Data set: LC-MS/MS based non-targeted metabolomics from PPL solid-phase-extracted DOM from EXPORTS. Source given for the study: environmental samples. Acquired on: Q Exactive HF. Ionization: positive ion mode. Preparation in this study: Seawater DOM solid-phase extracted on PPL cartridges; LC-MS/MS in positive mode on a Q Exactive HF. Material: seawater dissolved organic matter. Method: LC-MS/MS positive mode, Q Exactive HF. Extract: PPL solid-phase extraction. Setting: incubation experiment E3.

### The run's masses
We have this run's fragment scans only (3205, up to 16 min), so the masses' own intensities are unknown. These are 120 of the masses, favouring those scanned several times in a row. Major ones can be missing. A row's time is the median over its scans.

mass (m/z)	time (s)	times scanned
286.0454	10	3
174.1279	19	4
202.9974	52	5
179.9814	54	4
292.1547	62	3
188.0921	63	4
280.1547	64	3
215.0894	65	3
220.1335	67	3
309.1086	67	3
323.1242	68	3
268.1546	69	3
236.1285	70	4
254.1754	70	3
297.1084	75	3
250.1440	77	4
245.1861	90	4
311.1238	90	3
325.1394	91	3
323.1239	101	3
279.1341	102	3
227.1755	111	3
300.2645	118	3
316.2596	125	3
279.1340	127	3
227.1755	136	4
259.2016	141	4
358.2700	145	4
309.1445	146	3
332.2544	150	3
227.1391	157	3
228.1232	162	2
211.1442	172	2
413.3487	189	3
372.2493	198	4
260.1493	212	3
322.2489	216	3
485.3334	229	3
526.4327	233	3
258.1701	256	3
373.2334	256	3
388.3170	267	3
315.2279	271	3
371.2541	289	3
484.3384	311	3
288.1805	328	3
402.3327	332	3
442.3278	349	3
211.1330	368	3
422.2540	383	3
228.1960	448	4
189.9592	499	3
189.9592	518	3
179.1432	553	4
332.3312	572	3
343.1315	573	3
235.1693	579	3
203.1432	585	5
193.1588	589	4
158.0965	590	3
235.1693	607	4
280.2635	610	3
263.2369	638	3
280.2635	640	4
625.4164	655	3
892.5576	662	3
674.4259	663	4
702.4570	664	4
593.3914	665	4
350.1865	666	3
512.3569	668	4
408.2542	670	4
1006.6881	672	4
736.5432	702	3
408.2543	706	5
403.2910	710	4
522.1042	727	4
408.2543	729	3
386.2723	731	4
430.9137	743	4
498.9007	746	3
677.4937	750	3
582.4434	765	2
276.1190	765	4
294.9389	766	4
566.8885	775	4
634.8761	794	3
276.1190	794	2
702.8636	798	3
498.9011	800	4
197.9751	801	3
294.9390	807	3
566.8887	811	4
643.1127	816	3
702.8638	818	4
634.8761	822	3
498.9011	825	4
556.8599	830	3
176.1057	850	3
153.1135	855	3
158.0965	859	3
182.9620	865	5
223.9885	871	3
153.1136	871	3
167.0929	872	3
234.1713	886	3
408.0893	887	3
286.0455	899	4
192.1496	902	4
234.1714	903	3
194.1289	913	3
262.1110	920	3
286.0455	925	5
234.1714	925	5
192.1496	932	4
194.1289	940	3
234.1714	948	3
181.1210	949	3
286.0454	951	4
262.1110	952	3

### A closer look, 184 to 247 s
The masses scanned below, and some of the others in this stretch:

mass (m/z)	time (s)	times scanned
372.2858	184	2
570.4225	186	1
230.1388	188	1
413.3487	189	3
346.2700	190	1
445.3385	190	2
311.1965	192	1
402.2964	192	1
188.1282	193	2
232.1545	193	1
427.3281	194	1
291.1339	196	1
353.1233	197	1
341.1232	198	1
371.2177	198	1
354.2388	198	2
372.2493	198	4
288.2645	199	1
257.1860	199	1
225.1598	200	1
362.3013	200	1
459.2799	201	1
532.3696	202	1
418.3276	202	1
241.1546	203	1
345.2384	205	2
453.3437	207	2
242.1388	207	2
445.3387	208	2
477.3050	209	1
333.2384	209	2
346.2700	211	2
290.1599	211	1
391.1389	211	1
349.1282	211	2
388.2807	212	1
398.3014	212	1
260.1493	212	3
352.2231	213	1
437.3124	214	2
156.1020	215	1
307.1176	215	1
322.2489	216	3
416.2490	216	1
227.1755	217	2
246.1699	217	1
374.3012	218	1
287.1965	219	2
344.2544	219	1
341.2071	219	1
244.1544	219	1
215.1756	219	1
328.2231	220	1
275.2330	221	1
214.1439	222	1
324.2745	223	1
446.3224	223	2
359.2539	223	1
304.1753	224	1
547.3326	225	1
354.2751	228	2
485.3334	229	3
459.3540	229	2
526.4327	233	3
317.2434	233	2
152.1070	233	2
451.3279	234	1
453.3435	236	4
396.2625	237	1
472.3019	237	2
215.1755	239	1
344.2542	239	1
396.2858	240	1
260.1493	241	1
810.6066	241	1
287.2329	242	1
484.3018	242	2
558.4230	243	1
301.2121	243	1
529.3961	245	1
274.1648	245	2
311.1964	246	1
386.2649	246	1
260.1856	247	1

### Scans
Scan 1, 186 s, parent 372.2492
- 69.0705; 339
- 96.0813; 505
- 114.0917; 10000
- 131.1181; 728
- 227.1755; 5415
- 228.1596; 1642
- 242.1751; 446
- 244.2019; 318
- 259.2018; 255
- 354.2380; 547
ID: Ion C18H34N3O5+, likely [M+H]+ of C18H33N3O5; structure open.
Ranked candidates for C18H33N3O5 [M+H]+: NC(=O)CCCCCNC(=O)CCCCCNC(=O)CCCCC(=O)O (in silico) 0.12; CC(=O)CCC(NC(=O)CCCCCNC(=O)CCCCCN)C(=O)O (in silico) 0.03; not listed 0.85
Annotated peaks: m/z 242.1751 C13H24NO3+; m/z 228.1596 C12H22NO3+; m/z 227.1755 C12H23N2O2+; m/z 131.1181 C6H15N2O+; m/z 114.0917 C6H12NO+; m/z 96.0813 C6H10N+

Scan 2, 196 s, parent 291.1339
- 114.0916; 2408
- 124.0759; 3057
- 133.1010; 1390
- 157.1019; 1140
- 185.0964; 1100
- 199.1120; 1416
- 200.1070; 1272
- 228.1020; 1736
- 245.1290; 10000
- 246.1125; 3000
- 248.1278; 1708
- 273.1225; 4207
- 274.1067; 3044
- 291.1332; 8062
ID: Mass differences fit HNCO to 248.1278, CH3NO to 246.1125, CH2O2 to 245.1290. Small ions: 157.1019 C12H13+, 124.0759 C7H10NO+, 114.0916 C6H12NO+.

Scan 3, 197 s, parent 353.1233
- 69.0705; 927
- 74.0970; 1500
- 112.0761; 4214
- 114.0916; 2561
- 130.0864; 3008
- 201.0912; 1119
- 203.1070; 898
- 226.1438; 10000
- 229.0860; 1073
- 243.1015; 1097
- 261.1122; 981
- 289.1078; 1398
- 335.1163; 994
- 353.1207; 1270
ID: Ion formula C17H21O8+; adduct and structure open. Some main peaks are unassigned, so the spectrum may be mixed.

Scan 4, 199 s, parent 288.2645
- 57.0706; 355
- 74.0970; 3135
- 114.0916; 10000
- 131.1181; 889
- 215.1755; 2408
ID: Candidate ion formulas, none certain: C15H34N3O2+, score 0.78. Top candidate: [M+H]+ of C15H33N3O2. Under C15H34N3O2+: fragments: 215.1755 C11H23N2O2+, 131.1181 C6H15N2O+, 114.0916 C6H12NO+, 74.0970 C4H12N+.

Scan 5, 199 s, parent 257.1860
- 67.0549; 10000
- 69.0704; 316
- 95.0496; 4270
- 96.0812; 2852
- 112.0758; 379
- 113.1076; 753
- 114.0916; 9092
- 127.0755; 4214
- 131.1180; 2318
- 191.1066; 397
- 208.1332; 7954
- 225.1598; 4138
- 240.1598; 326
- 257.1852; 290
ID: Ion C13H25N2O3+, likely [M+H]+ of C13H24N2O3; structure open.
Annotated peaks: m/z 257.1852 C13H25N2O3+ precursor; m/z 225.1598 C12H21N2O2+ (loss of CH4O); m/z 208.1332 C12H18NO2+; m/z 131.1180 C6H15N2O+; m/z 127.0755 C7H11O2+; m/z 114.0916 C6H12NO+; m/z 113.1076 C6H13N2+; m/z 96.0812 C6H10N+; m/z 95.0496 C6H7O+; m/z 67.0549 C5H7+

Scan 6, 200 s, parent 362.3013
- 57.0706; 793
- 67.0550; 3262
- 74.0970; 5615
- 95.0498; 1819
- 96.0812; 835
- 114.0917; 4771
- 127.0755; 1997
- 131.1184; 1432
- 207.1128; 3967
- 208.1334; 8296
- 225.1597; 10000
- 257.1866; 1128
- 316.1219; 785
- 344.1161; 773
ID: Small ions: 131.1184 C6H15N2O+, 127.0755 C7H11O2+, 114.0917 C6H12NO+, 96.0812 C6H10N+, 95.0498 C6H7O+, 74.0970 C4H12N+.

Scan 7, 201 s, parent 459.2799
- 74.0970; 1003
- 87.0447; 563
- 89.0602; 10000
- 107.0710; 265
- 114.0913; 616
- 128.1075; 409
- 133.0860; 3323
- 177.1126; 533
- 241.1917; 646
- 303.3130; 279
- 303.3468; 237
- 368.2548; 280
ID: Likely decaethylene glycol, OCCOCCOCCOCCOCCOCCOCCOCCOCCOCCO (C20H42O11, [M+H]+). Likely class: Organooxygen compounds.
Ranked candidates for C20H42O11 [M+H]+: decaethylene glycol, OCCOCCOCCOCCOCCOCCOCCOCCOCCOCCO 0.88; not listed 0.12
Annotated peaks: m/z 177.1126 C8H17O4+ from *CCOCCOCCOCCO; m/z 133.0860 C6H13O3+ from *CCOCCOCCO; m/z 89.0602 C4H9O2+ from *CCOCCO; m/z 87.0447 C4H7O2+

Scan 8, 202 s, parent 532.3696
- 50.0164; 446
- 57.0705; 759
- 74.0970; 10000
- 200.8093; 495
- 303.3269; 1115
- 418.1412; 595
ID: Small ions: 74.0970 C4H12N+, 57.0705 C4H9+.

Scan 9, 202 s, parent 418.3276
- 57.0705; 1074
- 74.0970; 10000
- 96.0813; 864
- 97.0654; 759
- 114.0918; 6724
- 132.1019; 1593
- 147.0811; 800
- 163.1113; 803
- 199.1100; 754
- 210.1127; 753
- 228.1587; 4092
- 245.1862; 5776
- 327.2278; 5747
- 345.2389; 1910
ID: Ion formula probably C21H44N3O5+.
Annotated peaks: m/z 345.2389 C17H33N2O5+ (loss of C4H11N); m/z 245.1862 C12H25N2O3+; m/z 210.1127 C11H16NO3+; m/z 147.0811 C10H11O+; m/z 132.1019 C6H14NO2+; m/z 114.0918 C6H12NO+; m/z 97.0654 C6H9O+; m/z 96.0813 C6H10N+; m/z 74.0970 C4H12N+; m/z 57.0705 C4H9+

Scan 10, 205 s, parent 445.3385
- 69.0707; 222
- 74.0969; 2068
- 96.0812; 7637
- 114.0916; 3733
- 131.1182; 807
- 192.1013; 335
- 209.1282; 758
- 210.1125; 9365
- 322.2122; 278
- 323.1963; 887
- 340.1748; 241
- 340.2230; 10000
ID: Small ions: 131.1182 C6H15N2O+, 114.0916 C6H12NO+, 96.0812 C6H10N+, 74.0969 C4H12N+.

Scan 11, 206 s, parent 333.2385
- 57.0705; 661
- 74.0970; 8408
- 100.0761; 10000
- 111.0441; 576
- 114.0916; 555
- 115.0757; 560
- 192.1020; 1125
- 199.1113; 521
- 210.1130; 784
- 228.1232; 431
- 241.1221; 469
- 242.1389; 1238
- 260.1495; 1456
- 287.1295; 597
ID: Ion formula probably C16H33N2O5+.
Annotated peaks: m/z 260.1495 C12H22NO5+ (loss of C4H11N); m/z 115.0757 C6H11O2+; m/z 114.0916 C6H12NO+; m/z 111.0441 C6H7O2+; m/z 100.0761 C5H10NO+; m/z 74.0970 C4H12N+; m/z 57.0705 C4H9+

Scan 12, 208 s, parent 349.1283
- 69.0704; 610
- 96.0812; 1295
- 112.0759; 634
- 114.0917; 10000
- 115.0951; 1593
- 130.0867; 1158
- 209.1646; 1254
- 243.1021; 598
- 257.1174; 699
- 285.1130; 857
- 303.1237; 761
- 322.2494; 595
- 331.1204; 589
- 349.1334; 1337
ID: Ion formula probably C18H21O7+. This scan alone may not settle the call. Some main peaks are unassigned, so the spectrum may be mixed.

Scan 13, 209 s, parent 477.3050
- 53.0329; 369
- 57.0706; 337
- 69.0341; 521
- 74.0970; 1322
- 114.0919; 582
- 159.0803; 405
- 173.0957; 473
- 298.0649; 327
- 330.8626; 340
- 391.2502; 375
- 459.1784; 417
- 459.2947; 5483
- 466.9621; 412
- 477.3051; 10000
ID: Small ions: 114.0919 C6H12NO+, 74.0970 C4H12N+, 69.0341 C4H5O+, 57.0706 C4H9+. Candidate ion formulas, none certain: C23H42N4NaO5+, score 0.27.

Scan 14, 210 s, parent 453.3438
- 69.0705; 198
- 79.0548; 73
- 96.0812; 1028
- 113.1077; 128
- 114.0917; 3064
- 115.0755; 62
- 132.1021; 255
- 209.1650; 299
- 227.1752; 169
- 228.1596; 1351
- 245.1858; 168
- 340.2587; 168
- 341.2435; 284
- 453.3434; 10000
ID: Likely O=C1CCCCCNC(=O)CCCCCNC(=O)CCCCCNC(=O)CCCCCN1 (C24H44N4O4, [M+H]+). Likely class: Lactams.
Ranked candidates for C24H44N4O4 [M+H]+: O=C1CCCCCNC(=O)CCCCCNC(=O)CCCCCNC(=O)CCCCCN1 0.74; not listed 0.26
Annotated peaks: m/z 453.3434 C24H45N4O4+ precursor; m/z 245.1858 C12H25N2O3+; m/z 228.1596 C12H22NO3+; m/z 209.1650 C12H21N2O+; m/z 132.1021 C6H14NO2+; m/z 114.0917 C6H12NO+; m/z 113.1077 C6H13N2+; m/z 96.0812 C6H10N+; m/z 69.0705 C5H9+

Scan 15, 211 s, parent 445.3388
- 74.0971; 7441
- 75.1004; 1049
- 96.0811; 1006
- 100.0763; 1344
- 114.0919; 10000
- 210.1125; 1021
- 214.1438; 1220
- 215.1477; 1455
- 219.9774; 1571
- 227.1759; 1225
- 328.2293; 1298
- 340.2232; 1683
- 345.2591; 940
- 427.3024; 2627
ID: Small ions: 114.0919 C6H12NO+, 100.0763 C5H10NO+, 96.0811 C6H10N+, 74.0971 C4H12N+. Candidate ion formulas, none certain: C22H45N4O5+, score 0.18.

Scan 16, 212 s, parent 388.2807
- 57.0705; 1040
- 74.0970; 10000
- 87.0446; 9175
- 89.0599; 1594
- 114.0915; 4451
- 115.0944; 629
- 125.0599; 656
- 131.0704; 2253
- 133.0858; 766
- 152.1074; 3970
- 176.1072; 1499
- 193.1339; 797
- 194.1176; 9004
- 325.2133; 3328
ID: Small ions: 152.1074 C9H14NO+, 131.0704 C6H11O3+, 125.0599 C7H9O2+, 114.0915 C6H12NO+, 89.0599 C4H9O2+, 87.0446 C4H7O2+, 74.0970 C4H12N+, 57.0705 C4H9+.

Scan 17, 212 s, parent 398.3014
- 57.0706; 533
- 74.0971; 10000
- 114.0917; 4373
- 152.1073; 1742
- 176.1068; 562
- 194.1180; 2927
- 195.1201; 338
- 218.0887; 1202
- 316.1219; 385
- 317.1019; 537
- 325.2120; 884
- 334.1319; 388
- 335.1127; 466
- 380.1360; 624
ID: Ion formula probably C21H40N3O4+.
Annotated peaks: m/z 194.1180 C11H16NO2+; m/z 176.1068 C11H14NO+; m/z 152.1073 C9H14NO+; m/z 114.0917 C6H12NO+; m/z 74.0971 C4H12N+; m/z 57.0706 C4H9+

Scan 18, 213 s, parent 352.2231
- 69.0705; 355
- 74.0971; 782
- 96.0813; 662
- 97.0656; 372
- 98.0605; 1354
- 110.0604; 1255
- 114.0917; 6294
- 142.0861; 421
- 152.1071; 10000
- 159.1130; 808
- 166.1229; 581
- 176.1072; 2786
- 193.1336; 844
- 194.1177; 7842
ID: Ion formula probably C18H30N3O4+.
Annotated peaks: m/z 194.1177 C11H16NO2+; m/z 193.1336 C11H17N2O+; m/z 176.1072 C11H14NO+; m/z 166.1229 C10H16NO+; m/z 159.1130 C7H15N2O2+; m/z 152.1071 C9H14NO+; m/z 142.0861 C7H12NO2+; m/z 114.0917 C6H12NO+; m/z 110.0604 C6H8NO+; m/z 98.0605 C5H8NO+; m/z 96.0813 C6H10N+; m/z 74.0971 C4H12N+

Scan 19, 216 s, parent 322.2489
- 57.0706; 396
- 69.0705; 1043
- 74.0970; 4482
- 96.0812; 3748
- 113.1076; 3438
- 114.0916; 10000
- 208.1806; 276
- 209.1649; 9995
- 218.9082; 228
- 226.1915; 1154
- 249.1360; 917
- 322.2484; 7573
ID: Ion formula probably C18H32N3O2+. Another ion of the same compound would help confirm this.
Annotated peaks: m/z 322.2484 C18H32N3O2+ precursor; m/z 226.1915 C12H24N3O+ (loss of C6H8O); m/z 209.1649 C12H21N2O+; m/z 114.0916 C6H12NO+; m/z 113.1076 C6H13N2+; m/z 96.0812 C6H10N+; m/z 74.0970 C4H12N+; m/z 69.0705 C5H9+

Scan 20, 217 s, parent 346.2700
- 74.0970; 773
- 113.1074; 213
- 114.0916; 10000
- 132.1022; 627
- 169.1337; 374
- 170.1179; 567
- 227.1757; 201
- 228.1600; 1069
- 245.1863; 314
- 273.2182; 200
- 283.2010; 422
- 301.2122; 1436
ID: Ion formula probably C17H36N3O4+.
Annotated peaks: m/z 228.1600 C12H22NO3+; m/z 170.1179 C9H16NO2+; m/z 132.1022 C6H14NO2+; m/z 114.0916 C6H12NO+; m/z 74.0970 C4H12N+

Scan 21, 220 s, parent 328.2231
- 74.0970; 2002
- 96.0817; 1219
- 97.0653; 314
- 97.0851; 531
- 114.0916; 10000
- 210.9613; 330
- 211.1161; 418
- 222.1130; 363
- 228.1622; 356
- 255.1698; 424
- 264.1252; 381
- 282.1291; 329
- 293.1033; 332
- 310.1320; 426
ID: Ion C16H30N3O4+, likely [M+H]+ of C16H29N3O4; structure open.
Annotated peaks: m/z 114.0916 C6H12NO+; m/z 96.0817 C6H10N+; m/z 74.0970 C4H12N+

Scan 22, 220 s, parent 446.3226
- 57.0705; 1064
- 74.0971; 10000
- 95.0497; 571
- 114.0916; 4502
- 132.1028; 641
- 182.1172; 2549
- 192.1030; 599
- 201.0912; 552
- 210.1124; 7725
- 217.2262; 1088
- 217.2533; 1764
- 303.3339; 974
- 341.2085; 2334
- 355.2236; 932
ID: Ion C22H44N3O6+, likely [M+NH4]+ of C22H40N2O6; structure open. This scan alone may not settle the call.
Ranked candidates for C22H40N2O6 [M+NH4]+: CC(C)(C)OC(=O)CCCCC(=O)NCCCCCC(=O)NCCCCCC(=O)O (in silico) 0.12; not listed 0.88
Annotated peaks: m/z 210.1124 C11H16NO3+; m/z 201.0912 C13H13O2+; m/z 192.1030 C11H14NO2+; m/z 182.1172 C10H16NO2+; m/z 132.1028 C6H14NO2+; m/z 114.0916 C6H12NO+; m/z 95.0497 C6H7O+; m/z 74.0971 C4H12N+; m/z 57.0705 C4H9+

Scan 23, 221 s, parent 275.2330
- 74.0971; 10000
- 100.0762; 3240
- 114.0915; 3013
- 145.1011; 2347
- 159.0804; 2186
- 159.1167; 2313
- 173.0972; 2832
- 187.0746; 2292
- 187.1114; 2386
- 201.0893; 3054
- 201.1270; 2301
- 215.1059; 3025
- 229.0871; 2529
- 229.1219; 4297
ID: Ion formula probably C14H31N2O3+. Some main peaks are unassigned, so the spectrum may be mixed.

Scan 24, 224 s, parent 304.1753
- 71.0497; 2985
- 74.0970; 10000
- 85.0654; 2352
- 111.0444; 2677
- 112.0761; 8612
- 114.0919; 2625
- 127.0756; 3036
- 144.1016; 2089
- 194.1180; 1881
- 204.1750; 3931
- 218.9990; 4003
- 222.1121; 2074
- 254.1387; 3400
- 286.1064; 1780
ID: Ion formula probably C14H26NO6+.
Annotated peaks: m/z 254.1387 C13H20NO4+; m/z 194.1180 C11H16NO2+; m/z 144.1016 C7H14NO2+; m/z 127.0756 C7H11O2+; m/z 114.0919 C6H12NO+; m/z 112.0761 C6H10NO+; m/z 111.0444 C6H7O2+; m/z 85.0654 C5H9O+; m/z 74.0970 C4H12N+; m/z 71.0497 C4H7O+

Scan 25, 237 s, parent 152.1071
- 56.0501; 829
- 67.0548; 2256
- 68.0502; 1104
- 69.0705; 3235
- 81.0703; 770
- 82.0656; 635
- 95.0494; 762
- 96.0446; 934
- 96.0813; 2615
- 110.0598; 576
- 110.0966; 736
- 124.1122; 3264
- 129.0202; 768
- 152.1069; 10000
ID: Ion formula C9H14NO+; adduct and structure open.
Annotated peaks: m/z 152.1069 C9H14NO+ precursor; m/z 124.1122 C8H14N+ (loss of CO); m/z 110.0966 C7H12N+ (loss of C2H2O); m/z 110.0598 C6H8NO+ (loss of C3H6); m/z 96.0813 C6H10N+ (loss of C3H4O); m/z 96.0446 C5H6NO+ (loss of C4H8); m/z 95.0494 C6H7O+ (loss of C3H7N); m/z 82.0656 C5H8N+ (loss of C4H6O); m/z 81.0703 C6H9+ (loss of C3H5NO); m/z 69.0705 C5H9+ (loss of C4H5NO); m/z 68.0502 C4H6N+ (loss of C5H8O); m/z 67.0548 C5H7+ (loss of C4H7NO); m/z 56.0501 C3H6N+ (loss of C6H8O)

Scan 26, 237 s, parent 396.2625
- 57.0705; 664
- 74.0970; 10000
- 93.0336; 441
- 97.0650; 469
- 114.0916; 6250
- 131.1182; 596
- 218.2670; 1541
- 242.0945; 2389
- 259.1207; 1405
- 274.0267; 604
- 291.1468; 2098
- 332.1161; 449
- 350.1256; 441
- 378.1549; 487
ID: Small ions: 131.1182 C6H15N2O+, 114.0916 C6H12NO+, 74.0970 C4H12N+, 57.0705 C4H9+.

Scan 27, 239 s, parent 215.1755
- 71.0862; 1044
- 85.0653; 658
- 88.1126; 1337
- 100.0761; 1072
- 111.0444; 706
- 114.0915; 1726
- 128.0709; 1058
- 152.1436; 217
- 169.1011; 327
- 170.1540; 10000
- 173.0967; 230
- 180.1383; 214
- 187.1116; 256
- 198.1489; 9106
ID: Ion C11H23N2O2+, likely [M+H]+ of C11H22N2O2; structure open. Likely class: Fatty Acyls.
Ranked candidates for C11H22N2O2 [M+H]+: N'-pentylhexanediamide, CCCCCNC(=O)CCCCC(N)=O 0.38; CCC(C)CNC(=O)CCCCC(N)=O (in silico) 0.07; N'-(3-methylbutyl)hexanediamide, CC(C)CCNC(=O)CCCCC(N)=O 0.04; not listed 0.51
Annotated peaks: m/z 198.1489 C11H20NO2+ (loss of NH3); m/z 170.1540 C10H20NO+ (loss of CH3NO); m/z 128.0709 C6H10NO2+ (loss of C5H13N); m/z 114.0915 C6H12NO+; m/z 111.0444 C6H7O2+; m/z 100.0761 C5H10NO+; m/z 88.1126 C5H14N+; m/z 85.0653 C5H9O+; m/z 71.0862 C5H11+

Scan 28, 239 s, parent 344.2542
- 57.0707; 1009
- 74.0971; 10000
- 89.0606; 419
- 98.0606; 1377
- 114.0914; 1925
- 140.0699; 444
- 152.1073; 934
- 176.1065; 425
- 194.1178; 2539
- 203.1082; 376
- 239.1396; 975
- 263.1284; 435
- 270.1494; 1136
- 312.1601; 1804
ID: Small ions: 152.1073 C9H14NO+, 114.0914 C6H12NO+, 98.0606 C5H8NO+, 74.0971 C4H12N+. Candidate ion formulas, none certain: C17H34N3O4+, score 0.29.

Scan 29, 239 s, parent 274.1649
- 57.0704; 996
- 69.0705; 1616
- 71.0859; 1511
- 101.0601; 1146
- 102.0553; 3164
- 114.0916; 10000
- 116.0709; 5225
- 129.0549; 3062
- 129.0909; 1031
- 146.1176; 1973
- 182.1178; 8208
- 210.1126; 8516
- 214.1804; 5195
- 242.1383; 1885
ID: Ion C13H24NO5+, likely [M+H]+ of C13H23NO5; structure open.
Annotated peaks: m/z 210.1126 C11H16NO3+; m/z 182.1178 C10H16NO2+ (loss of C3H8O3); m/z 146.1176 C7H16NO2+; m/z 129.0909 C7H13O2+; m/z 129.0549 C6H9O3+; m/z 116.0709 C5H10NO2+; m/z 114.0916 C6H12NO+; m/z 102.0553 C4H8NO2+; m/z 101.0601 C5H9O2+; m/z 71.0859 C5H11+; m/z 69.0705 C5H9+; m/z 57.0704 C4H9+

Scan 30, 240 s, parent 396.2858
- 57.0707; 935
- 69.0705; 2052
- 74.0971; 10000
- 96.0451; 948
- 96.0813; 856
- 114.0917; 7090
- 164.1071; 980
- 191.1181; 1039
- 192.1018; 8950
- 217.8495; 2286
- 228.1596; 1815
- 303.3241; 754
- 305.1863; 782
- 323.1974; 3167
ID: Small ions: 164.1071 C10H14NO+, 114.0917 C6H12NO+, 96.0813 C6H10N+, 96.0451 C5H6NO+, 74.0971 C4H12N+, 69.0705 C5H9+.

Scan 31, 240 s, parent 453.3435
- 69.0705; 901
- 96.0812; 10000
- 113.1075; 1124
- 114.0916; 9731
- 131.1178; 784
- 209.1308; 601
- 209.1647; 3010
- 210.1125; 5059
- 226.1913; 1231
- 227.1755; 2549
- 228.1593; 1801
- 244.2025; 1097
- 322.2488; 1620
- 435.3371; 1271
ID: Ion formula C24H45N4O4+; adduct and structure open. Likely class: Lactams.
Annotated peaks: m/z 244.2025 C12H26N3O2+; m/z 228.1593 C12H22NO3+; m/z 227.1755 C12H23N2O2+; m/z 226.1913 C12H24N3O+; m/z 210.1125 C11H16NO3+; m/z 209.1647 C12H21N2O+; m/z 131.1178 C6H15N2O+; m/z 114.0916 C6H12NO+; m/z 113.1075 C6H13N2+; m/z 96.0812 C6H10N+; m/z 69.0705 C5H9+

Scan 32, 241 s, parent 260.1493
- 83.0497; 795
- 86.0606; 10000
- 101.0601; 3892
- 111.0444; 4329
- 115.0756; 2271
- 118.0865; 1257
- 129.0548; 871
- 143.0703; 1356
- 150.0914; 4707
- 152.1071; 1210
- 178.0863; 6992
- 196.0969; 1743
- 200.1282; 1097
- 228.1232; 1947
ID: Ion C12H22NO5+, likely [M+H]+ of C12H21NO5; structure open.
Annotated peaks: m/z 228.1232 C11H18NO4+ (loss of CH4O); m/z 200.1282 C10H18NO3+ (loss of C2H4O2); m/z 196.0969 C10H14NO3+; m/z 178.0863 C10H12NO2+; m/z 152.1071 C9H14NO+; m/z 150.0914 C9H12NO+; m/z 143.0703 C7H11O3+; m/z 129.0548 C6H9O3+; m/z 118.0865 C5H12NO2+; m/z 115.0756 C6H11O2+; m/z 111.0444 C6H7O2+; m/z 101.0601 C5H9O2+; m/z 86.0606 C4H8NO+; m/z 83.0497 C5H7O+

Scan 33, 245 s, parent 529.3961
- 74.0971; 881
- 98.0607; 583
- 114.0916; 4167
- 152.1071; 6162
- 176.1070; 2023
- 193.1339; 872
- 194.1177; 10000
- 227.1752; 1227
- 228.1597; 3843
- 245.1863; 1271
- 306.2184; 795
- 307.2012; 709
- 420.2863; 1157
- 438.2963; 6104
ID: Small ions: 152.1071 C9H14NO+, 114.0916 C6H12NO+, 98.0607 C5H8NO+, 74.0971 C4H12N+.

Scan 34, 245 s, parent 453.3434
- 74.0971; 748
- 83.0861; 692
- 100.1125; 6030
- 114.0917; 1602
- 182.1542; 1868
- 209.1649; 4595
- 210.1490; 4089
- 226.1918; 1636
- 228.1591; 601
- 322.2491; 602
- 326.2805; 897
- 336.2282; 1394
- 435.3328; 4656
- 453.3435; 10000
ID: Ion formula C24H45N4O4+; adduct and structure open. Likely class: Lactams.
Annotated peaks: m/z 453.3435 C24H45N4O4+ precursor; m/z 326.2805 C18H36N3O2+; m/z 322.2491 C18H32N3O2+; m/z 226.1918 C12H24N3O+; m/z 210.1490 C12H20NO2+; m/z 209.1649 C12H21N2O+; m/z 182.1542 C11H20NO+; m/z 114.0917 C6H12NO+; m/z 100.1125 C6H14N+; m/z 83.0861 C6H11+; m/z 74.0971 C4H12N+

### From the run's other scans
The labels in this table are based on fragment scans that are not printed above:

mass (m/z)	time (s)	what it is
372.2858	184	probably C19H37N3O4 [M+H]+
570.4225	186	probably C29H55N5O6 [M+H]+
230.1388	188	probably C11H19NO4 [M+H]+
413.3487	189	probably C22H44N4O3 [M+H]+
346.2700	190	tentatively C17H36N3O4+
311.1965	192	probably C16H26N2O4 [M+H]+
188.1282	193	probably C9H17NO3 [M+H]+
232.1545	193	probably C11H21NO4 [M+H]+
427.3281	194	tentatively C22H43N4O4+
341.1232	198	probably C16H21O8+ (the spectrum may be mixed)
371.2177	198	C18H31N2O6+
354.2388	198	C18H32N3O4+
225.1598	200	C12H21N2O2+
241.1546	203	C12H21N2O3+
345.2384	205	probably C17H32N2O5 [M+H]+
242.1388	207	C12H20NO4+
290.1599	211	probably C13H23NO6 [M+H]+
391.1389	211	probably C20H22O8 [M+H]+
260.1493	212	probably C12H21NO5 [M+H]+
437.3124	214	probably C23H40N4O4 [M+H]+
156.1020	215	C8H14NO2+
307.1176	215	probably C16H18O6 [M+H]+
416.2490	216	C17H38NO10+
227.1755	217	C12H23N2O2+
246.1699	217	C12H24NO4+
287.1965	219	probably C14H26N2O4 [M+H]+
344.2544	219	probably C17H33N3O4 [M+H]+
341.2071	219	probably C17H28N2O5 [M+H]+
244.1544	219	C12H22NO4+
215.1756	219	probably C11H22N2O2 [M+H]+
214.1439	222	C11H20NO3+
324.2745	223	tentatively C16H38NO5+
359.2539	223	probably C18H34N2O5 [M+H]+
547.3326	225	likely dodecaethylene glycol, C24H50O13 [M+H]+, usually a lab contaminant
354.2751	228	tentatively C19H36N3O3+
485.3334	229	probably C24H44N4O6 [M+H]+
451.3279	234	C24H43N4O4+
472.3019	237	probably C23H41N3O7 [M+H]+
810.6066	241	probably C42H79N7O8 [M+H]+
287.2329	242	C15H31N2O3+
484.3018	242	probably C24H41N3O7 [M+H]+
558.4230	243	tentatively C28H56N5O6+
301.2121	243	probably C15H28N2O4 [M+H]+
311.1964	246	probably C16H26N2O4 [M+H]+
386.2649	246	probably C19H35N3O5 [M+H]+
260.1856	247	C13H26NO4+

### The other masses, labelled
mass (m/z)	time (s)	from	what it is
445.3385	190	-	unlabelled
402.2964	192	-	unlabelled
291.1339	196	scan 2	unlabelled
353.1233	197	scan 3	probably C17H21O8+ (the spectrum may be mixed)
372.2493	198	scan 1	probably C18H33N3O5 [M+H]+
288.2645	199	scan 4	unlabelled
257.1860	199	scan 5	probably C13H24N2O3 [M+H]+
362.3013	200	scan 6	unlabelled
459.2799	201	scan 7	likely decaethylene glycol, C20H42O11 [M+H]+, usually a lab contaminant
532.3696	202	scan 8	unlabelled
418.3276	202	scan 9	tentatively C21H44N3O5+
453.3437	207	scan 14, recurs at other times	likely O=C1CCCCCNC(=O)CCCCCNC(=O)CCCCCNC(=O)CCCCCN1, C24H44N4O4 [M+H]+, usually a lab contaminant (perhaps background, or a peak's tail)
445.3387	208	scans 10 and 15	unlabelled
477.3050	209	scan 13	unlabelled
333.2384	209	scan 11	tentatively C16H33N2O5+
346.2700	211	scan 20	tentatively C17H36N3O4+
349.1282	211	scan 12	tentatively C18H21O7+ (the spectrum may be mixed)
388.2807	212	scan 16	unlabelled
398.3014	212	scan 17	tentatively C21H40N3O4+
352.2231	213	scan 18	tentatively C18H30N3O4+
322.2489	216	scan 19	tentatively C18H32N3O2+
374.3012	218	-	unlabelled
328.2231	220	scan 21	probably C16H29N3O4 [M+H]+
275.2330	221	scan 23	tentatively C14H31N2O3+ (the spectrum may be mixed)
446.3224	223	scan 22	probably C22H40N2O6 [M+NH4]+
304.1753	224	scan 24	tentatively C14H26NO6+
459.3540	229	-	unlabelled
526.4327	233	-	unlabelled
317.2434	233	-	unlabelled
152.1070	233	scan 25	C9H14NO+
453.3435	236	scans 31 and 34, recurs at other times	C24H45N4O4+ (perhaps background, or a peak's tail)
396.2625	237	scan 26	unlabelled
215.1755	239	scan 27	probably C11H22N2O2 [M+H]+
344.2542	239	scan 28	unlabelled
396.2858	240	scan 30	unlabelled
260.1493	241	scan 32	probably C12H21NO5 [M+H]+
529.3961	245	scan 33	unlabelled
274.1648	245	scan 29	probably C13H23NO5 [M+H]+